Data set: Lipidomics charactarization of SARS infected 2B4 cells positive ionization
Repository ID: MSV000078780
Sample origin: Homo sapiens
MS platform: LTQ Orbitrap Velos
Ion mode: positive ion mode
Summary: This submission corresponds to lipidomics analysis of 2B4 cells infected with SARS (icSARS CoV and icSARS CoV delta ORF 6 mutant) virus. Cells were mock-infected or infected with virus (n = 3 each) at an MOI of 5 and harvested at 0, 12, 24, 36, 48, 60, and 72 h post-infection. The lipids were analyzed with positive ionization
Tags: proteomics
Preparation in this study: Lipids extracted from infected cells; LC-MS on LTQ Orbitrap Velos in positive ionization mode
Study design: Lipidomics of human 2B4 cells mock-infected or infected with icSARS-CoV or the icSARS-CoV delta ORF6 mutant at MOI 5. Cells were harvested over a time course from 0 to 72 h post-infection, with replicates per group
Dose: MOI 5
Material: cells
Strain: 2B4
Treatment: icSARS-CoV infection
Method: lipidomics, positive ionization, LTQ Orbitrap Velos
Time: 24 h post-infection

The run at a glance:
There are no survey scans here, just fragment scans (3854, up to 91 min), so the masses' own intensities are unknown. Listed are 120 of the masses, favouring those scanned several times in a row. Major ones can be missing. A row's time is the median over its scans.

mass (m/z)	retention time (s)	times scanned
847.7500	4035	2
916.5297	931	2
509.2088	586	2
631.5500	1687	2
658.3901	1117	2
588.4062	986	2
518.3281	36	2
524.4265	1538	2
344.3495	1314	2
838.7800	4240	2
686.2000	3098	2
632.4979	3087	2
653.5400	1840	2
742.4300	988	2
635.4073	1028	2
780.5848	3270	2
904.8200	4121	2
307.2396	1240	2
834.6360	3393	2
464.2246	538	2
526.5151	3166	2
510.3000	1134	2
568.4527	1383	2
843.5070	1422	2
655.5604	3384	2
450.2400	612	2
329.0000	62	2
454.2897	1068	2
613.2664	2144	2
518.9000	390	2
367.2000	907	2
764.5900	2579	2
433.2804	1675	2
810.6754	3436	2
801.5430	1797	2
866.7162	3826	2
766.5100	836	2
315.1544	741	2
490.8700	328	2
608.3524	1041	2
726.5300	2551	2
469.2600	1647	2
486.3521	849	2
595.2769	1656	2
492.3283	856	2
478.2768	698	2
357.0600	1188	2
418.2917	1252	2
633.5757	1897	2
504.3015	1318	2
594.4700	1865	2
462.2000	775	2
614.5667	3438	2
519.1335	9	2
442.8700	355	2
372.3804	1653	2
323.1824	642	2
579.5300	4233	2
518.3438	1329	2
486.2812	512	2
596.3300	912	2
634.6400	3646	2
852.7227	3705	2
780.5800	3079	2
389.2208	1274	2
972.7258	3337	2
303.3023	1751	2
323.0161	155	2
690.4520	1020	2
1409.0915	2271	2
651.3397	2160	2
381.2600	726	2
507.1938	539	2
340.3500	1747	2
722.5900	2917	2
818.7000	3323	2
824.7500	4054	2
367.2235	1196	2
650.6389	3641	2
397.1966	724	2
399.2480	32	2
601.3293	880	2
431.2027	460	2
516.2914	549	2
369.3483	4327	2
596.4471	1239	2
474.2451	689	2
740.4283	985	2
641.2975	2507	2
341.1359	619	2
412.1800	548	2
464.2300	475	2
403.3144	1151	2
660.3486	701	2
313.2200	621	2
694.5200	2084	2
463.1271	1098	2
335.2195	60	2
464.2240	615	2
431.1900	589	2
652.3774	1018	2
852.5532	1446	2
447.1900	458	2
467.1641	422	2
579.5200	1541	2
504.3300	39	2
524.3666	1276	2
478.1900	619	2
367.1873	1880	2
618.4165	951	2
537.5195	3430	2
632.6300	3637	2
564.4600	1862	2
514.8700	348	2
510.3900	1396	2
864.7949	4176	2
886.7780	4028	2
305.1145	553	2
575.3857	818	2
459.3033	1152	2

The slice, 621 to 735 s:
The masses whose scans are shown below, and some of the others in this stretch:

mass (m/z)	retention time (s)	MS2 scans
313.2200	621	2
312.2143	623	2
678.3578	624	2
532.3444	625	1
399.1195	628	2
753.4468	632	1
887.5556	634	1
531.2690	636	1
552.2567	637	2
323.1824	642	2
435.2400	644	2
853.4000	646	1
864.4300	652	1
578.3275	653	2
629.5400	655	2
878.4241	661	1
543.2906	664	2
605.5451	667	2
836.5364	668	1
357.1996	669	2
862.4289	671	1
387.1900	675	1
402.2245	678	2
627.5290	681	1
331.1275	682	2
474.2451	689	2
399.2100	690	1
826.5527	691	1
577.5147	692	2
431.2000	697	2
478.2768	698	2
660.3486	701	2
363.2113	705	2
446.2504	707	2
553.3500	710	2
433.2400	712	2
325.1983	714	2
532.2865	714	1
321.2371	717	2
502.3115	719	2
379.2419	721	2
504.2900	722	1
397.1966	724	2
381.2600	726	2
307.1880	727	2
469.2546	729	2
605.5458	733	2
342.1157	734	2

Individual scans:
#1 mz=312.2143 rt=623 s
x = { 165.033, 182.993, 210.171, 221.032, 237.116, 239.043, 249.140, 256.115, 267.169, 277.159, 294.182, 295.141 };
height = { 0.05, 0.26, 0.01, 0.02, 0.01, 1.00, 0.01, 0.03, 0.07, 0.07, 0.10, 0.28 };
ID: Composition C17H30NO4+; not identified further. A better scan would help confirm this. Much of the strong signal is not assigned to this ion.

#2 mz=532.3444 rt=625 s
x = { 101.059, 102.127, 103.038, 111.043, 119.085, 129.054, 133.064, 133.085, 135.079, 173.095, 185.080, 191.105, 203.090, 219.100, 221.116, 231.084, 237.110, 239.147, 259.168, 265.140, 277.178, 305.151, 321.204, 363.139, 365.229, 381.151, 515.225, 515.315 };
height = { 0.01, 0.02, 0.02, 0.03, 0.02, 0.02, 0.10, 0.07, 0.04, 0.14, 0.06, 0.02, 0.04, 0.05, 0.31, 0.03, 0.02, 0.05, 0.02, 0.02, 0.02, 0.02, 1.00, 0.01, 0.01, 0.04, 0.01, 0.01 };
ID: Low-mass fragments fit 133.085 C6H13O3+. No formula scored well. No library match.

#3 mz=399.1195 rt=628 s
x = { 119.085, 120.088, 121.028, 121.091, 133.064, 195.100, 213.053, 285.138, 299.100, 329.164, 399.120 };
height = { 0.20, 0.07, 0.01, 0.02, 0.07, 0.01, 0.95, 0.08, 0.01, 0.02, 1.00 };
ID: Tentative composition C25H19O5+. Confidence 0.66. Likely class: Benzene and substituted derivatives.
Assigned peaks:
- 119.085: C9H11+
- 133.064: C9H9O+
- 213.053: C13H9O3+
- 399.120: C25H19O5+ (precursor)
Chance of each structure for C25H18O5 [M+H]+:
- 0.24 bis[4-(4-hydroxyphenoxy)phenyl]methanone, O=C(c1ccc(Oc2ccc(O)cc2)cc1)c1ccc(Oc2ccc(O)cc2)cc1
- 0.09 bis[4-hydroxy-2-(4-hydroxyphenyl)phenyl]methanone, O=C(c1ccc(O)cc1-c1ccc(O)cc1)c1ccc(O)cc1-c1ccc(O)cc1
- 0.07 bis[4-(3-hydroxyphenoxy)phenyl]methanone, O=C(c1ccc(Oc2cccc(O)c2)cc1)c1ccc(Oc2cccc(O)c2)cc1
- 0.05 bis[4-(2-hydroxyphenoxy)phenyl]methanone, O=C(c1ccc(Oc2ccccc2O)cc1)c1ccc(Oc2ccccc2O)cc1
- 0.04 bis[3-hydroxy-2-(4-hydroxyphenyl)phenyl]methanone, O=C(c1cccc(O)c1-c1ccc(O)cc1)c1cccc(O)c1-c1ccc(O)cc1
- 0.51 other

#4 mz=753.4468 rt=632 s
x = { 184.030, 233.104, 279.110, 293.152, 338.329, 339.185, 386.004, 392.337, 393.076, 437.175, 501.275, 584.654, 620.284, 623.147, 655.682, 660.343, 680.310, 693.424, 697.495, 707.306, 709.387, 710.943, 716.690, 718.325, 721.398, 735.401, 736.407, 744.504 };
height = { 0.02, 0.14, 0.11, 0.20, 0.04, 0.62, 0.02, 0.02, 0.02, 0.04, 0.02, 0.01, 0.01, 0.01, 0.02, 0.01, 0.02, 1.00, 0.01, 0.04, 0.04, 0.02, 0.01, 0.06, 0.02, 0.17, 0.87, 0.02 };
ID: Ranked ion formulas (unconfirmed): C39H65N2O12+, score 0.20. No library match.

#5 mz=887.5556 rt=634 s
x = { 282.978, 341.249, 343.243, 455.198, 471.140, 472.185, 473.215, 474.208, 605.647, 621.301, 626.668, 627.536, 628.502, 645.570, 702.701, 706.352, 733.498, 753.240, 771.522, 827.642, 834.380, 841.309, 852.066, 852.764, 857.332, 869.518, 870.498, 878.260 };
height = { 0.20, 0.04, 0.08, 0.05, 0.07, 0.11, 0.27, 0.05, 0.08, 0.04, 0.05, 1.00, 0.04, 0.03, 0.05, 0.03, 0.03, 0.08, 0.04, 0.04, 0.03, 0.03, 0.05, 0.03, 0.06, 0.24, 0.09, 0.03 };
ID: Tentative composition C47H84O13P+.

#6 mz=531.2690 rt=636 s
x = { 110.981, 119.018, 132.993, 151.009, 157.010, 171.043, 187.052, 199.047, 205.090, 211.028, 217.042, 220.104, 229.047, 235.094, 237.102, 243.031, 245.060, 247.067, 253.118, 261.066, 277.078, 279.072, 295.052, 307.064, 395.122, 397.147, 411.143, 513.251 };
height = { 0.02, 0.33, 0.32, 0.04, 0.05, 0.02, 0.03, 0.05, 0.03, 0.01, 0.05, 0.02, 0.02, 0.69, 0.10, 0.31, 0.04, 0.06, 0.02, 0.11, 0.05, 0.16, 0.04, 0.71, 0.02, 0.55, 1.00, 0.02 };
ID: Tentative composition C33H39O6+. This ion alone may not settle the call. Much of the strong signal is not assigned to this ion.

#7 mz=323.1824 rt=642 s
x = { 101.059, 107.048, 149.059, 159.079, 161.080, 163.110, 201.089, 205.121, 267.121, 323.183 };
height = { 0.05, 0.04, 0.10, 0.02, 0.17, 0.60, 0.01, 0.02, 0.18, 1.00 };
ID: Tentative composition C18H27O5+. Confidence 0.60.
Assigned peaks:
- 101.059: C5H9O2+
- 107.048: C7H7O+
- 149.059: C9H9O2+
- 161.080: C7H13O4+
- 163.110: C11H15O+
- 267.121: C14H19O5+
- 323.183: C18H27O5+ (precursor)
Chance of each structure for C18H26O5 [M+H]+:
- 0.14 CC(C)(C)c1cc(CCC(=O)OCC2(CO)COC2)ccc1O (in silico)
- 0.86 other

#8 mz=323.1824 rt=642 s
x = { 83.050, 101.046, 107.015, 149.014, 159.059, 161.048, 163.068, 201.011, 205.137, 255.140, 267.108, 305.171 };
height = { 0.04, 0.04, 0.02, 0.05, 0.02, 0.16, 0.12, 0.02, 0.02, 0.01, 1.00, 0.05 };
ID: Tentative composition C18H27O5+. A better scan would help confirm this. Much of the strong signal is not assigned to this ion.

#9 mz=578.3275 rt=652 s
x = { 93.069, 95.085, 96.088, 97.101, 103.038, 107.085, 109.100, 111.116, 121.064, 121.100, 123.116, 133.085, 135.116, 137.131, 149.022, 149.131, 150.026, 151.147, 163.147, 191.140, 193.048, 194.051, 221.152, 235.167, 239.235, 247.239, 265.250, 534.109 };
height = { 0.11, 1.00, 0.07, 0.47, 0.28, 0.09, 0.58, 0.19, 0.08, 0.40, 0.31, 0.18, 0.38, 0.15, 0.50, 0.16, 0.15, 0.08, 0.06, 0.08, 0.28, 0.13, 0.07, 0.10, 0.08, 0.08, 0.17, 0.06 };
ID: Ranked ion formulas (unconfirmed): C31H48NO9+, score 0.83. Under C31H48NO9+: peaks explained: 265.250 C18H33O+, 239.235 C16H31O+, 235.167 C15H23O2+, 221.152 C14H21O2+, 193.048 C10H9O4+, 163.147 C12H19+, 151.147 C11H19+, 149.131 C11H17+, 149.022 C8H5O3+, 137.131 C10H17+, 135.116 C10H15+, 123.116 C9H15+, 121.100 C9H13+, 121.064 C8H9O+, 111.116 C8H15+, 109.100 C8H13+, 107.085 C8H11+, 103.038 C4H7O3+, 97.101 C7H13+, 95.085 C7H11+, 93.069 C7H9+. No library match.

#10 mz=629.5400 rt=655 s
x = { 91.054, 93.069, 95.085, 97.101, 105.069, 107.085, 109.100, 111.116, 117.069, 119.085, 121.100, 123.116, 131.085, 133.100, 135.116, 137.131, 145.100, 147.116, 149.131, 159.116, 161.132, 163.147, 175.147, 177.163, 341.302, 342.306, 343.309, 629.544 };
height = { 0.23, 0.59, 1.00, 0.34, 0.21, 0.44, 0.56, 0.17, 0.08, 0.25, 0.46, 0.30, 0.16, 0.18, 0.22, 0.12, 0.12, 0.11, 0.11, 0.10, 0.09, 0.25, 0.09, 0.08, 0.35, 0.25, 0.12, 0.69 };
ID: Ranked ion formulas (unconfirmed): C36H73N2O6+, score 0.58. Under C36H73N2O6+: fragment formulas: 341.302 C21H41O3+, 177.163 C13H21+, 175.147 C13H19+, 163.147 C12H19+, 161.132 C12H17+, 159.116 C12H15+, 149.131 C11H17+, 147.116 C11H15+, 145.100 C11H13+, 137.131 C10H17+, 135.116 C10H15+, 133.100 C10H13+, 131.085 C10H11+, 123.116 C9H15+, 121.100 C9H13+, 119.085 C9H11+, 117.069 C9H9+, 111.116 C8H15+, 109.100 C8H13+, 107.085 C8H11+, 105.069 C8H9+, 97.101 C7H13+, 95.085 C7H11+, 93.069 C7H9+, 91.054 C7H7+. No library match.

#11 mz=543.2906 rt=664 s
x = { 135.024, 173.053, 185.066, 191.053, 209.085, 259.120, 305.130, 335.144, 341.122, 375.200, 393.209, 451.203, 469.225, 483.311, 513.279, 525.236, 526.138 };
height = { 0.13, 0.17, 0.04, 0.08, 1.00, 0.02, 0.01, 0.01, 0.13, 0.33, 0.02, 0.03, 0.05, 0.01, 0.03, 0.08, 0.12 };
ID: Tentative composition C31H43O8+. A better scan would help confirm this. Much of the strong signal is not assigned to this ion.

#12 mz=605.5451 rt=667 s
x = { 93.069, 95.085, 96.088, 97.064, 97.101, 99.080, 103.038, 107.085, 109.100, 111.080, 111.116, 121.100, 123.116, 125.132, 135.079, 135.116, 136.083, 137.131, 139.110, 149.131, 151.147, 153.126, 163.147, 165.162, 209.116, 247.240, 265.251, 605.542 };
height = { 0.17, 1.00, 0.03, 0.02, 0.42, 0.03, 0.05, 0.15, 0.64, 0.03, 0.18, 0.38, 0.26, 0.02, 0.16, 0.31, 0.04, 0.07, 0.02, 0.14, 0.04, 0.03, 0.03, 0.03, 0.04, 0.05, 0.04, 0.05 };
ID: Ion C39H73O4+, likely [M+H-H2O]+ of C39H74O5; structure open. Confidence 0.93.
Assigned peaks:
- 93.069: C7H9+
- 95.085: C7H11+
- 97.101: C7H13+
- 103.038: C4H7O3+
- 107.085: C8H11+
- 109.100: C8H13+
- 111.116: C8H15+
- 121.100: C9H13+
- 123.116: C9H15+
- 135.079: C9H11O+
- 135.116: C10H15+
- 137.131: C10H17+
- 149.131: C11H17+
- 247.240: C18H31+
- 605.542: C39H73O4+ (precursor)

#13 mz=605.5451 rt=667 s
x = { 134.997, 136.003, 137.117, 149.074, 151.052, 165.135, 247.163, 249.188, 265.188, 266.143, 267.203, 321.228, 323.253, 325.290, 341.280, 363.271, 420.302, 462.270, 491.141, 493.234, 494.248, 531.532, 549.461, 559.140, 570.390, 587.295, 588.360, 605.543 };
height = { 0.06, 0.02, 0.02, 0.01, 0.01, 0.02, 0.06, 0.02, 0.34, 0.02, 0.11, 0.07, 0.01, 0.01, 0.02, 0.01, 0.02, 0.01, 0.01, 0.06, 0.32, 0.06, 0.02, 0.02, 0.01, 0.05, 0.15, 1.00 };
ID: Composition C39H73O4+; not identified further. A better scan would help confirm this.

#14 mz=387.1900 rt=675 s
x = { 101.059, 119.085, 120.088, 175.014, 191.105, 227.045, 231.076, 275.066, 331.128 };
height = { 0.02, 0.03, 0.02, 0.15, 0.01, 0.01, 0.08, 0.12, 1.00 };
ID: Precursor loses C4H8 to 331.128. Ranked ion formulas (unconfirmed): C19H32O6P+, score 0.56. If right, neutral C19H31O6P, [M+H]+. Under C19H32O6P+: assigned product ions: 331.128 C15H24O6P+, 275.066 C11H16O6P+, 231.076 C10H16O4P+, 175.014 C6H8O4P+. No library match.

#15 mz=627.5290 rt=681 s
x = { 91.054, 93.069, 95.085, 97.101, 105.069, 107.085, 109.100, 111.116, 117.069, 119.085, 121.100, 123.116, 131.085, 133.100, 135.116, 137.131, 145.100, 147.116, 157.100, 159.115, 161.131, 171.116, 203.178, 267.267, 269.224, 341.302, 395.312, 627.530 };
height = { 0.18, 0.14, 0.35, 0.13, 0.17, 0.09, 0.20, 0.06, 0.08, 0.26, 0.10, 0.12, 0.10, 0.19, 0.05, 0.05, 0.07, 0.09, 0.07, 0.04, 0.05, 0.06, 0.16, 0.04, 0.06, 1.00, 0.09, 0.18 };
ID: Ion C41H71O4+, likely [M+H-H2O]+ of C41H72O5; structure open. Confidence 0.95. Likely class: Glycerolipids.
Assigned peaks:
- 91.054: C7H7+
- 93.069: C7H9+
- 95.085: C7H11+
- 97.101: C7H13+
- 105.069: C8H9+
- 107.085: C8H11+
- 109.100: C8H13+
- 111.116: C8H15+
- 117.069: C9H9+
- 119.085: C9H11+
- 121.100: C9H13+
- 123.116: C9H15+
- 131.085: C10H11+
- 133.100: C10H13+
- 135.116: C10H15+
- 137.131: C10H17+
- 145.100: C11H13+
- 147.116: C11H15+
- 157.100: C12H13+
- 161.131: C12H17+
- 171.116: C13H15+
- 203.178: C15H23+
- 267.267: C18H35O+
- 269.224: C20H29+
- 341.302: C21H41O3+
- 395.312: C24H43O4+
- 627.530: C41H71O4+ (precursor)

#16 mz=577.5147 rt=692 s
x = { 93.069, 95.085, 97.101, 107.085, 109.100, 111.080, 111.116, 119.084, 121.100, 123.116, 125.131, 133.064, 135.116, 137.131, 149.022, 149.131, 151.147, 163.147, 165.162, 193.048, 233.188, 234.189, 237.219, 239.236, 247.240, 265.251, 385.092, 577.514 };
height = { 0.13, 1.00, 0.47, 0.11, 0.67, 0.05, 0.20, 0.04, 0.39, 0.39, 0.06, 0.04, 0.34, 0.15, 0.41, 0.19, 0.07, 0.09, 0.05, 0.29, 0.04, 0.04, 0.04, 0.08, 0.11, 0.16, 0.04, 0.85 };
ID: Composition C37H69O4+; not identified further. Confidence 1.00. Likely class: Glycerolipids.
Assigned peaks:
- 93.069: C7H9+
- 95.085: C7H11+
- 97.101: C7H13+
- 107.085: C8H11+
- 109.100: C8H13+
- 111.080: C7H11O+
- 111.116: C8H15+
- 119.084: C9H11+
- 121.100: C9H13+
- 123.116: C9H15+
- 125.131: C9H17+
- 135.116: C10H15+
- 137.131: C10H17+
- 149.131: C11H17+
- 151.147: C11H19+
- 163.147: C12H19+
- 165.162: C12H21+
- 233.188: C16H25O+
- 237.219: C16H29O+
- 239.236: C16H31O+
- 247.240: C18H31+
- 265.251: C18H33O+
- 577.514: C37H69O4+ (precursor)

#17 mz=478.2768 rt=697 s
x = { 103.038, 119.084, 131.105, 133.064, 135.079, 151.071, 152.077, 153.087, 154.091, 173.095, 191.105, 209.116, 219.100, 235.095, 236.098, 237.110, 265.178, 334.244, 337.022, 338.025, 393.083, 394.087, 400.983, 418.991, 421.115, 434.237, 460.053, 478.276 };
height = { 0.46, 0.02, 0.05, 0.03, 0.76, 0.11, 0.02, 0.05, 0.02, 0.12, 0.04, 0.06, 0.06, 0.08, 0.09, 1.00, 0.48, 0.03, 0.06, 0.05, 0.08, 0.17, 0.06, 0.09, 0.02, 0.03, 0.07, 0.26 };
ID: Ion C26H40NO7+, likely [M+NH4]+ of C26H36O7; structure open. Confidence 0.99. Likely class: Benzene and substituted derivatives.
Assigned peaks:
- 103.038: C4H7O3+
- 131.105: C7H15O2+
- 135.079: C9H11O+
- 173.095: C12H13O+
- 209.116: C12H17O3+
- 219.100: C13H15O3+
- 235.095: C13H15O4+
- 237.110: C13H17O4+
- 265.178: C16H25O3+
- 478.276: C26H40NO7+ (precursor)
Chance of each structure for C26H36O7 [M+NH4]+:
- 0.16 CCCCOCC(O)COc1ccc(C(C)(C)c2ccc(OCC(O)COC=O)cc2)cc1 (in silico)
- 0.05 CC(C)COCC(O)COc1ccc(C(C)(C)c2ccc(OCC(O)COC=O)cc2)cc1 (in silico)
- 0.79 other

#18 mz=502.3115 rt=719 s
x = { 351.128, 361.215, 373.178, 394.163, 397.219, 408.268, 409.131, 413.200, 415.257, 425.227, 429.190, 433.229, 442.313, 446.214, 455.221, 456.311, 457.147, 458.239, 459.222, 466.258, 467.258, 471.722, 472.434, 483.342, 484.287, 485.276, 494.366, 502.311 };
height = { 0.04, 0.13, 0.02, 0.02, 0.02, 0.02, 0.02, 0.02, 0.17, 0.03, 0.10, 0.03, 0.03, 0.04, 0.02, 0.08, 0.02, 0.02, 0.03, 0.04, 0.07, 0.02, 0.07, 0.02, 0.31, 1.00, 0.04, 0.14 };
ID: Tentative composition C29H44NO6+. A better scan would help confirm this.

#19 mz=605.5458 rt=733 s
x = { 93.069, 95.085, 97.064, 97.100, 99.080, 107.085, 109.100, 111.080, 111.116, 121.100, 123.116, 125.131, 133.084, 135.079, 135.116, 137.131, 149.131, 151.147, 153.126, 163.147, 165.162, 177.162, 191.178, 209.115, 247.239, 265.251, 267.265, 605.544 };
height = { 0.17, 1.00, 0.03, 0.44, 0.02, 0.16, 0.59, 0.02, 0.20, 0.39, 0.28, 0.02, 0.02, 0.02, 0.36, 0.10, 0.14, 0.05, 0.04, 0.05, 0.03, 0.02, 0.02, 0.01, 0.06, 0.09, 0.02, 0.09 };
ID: Composition C39H73O4+; not identified further. Confidence 0.96. Likely class: Glycerolipids.
Assigned peaks:
- 93.069: C7H9+
- 95.085: C7H11+
- 97.100: C7H13+
- 107.085: C8H11+
- 109.100: C8H13+
- 111.116: C8H15+
- 121.100: C9H13+
- 123.116: C9H15+
- 135.116: C10H15+
- 137.131: C10H17+
- 149.131: C11H17+
- 151.147: C11H19+
- 163.147: C12H19+
- 247.239: C18H31+
- 265.251: C18H33O+
- 605.544: C39H73O4+ (precursor)

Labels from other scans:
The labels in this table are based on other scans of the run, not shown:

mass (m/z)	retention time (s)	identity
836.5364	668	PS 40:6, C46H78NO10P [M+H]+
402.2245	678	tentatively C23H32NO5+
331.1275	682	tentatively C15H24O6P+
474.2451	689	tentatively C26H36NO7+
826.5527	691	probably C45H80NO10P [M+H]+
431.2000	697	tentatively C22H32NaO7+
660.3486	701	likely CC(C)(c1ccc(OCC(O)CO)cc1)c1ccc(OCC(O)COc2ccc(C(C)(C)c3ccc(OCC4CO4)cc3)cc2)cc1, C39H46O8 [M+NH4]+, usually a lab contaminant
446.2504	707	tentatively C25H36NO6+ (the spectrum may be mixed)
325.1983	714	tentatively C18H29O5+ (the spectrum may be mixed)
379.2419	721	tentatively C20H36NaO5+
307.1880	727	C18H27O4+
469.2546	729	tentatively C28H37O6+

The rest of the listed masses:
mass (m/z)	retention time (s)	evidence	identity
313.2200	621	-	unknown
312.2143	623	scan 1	probably C17H30NO4+ (the spectrum may be mixed)
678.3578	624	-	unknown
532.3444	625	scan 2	unknown
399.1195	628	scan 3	tentatively C25H19O5+
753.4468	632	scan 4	unknown
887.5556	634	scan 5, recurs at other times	tentatively C47H84O13P+ (perhaps background, or a peak's tail)
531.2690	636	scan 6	tentatively C33H39O6+ (the spectrum may be mixed)
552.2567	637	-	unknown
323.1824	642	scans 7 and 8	tentatively C18H27O5+
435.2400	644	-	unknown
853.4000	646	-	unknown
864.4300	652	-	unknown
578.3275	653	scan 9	unknown
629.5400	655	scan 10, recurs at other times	unknown (perhaps background, or a peak's tail)
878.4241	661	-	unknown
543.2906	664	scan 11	tentatively C31H43O8+ (the spectrum may be mixed)
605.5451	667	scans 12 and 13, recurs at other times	probably C39H74O5 [M+H-H2O]+ (perhaps background, or a peak's tail)
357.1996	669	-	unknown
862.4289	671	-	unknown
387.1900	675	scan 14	unknown
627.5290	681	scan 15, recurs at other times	probably C41H72O5 [M+H-H2O]+ (perhaps background, or a peak's tail)
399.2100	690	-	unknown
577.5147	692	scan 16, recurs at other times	C37H69O4+ (perhaps background, or a peak's tail)
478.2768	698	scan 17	probably C26H36O7 [M+NH4]+
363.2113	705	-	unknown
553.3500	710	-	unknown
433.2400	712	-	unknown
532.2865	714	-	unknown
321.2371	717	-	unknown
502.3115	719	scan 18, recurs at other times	tentatively C29H44NO6+ (perhaps background, or a peak's tail)
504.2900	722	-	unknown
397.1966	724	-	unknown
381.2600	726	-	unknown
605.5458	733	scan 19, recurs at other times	C39H73O4+ (perhaps background, or a peak's tail)
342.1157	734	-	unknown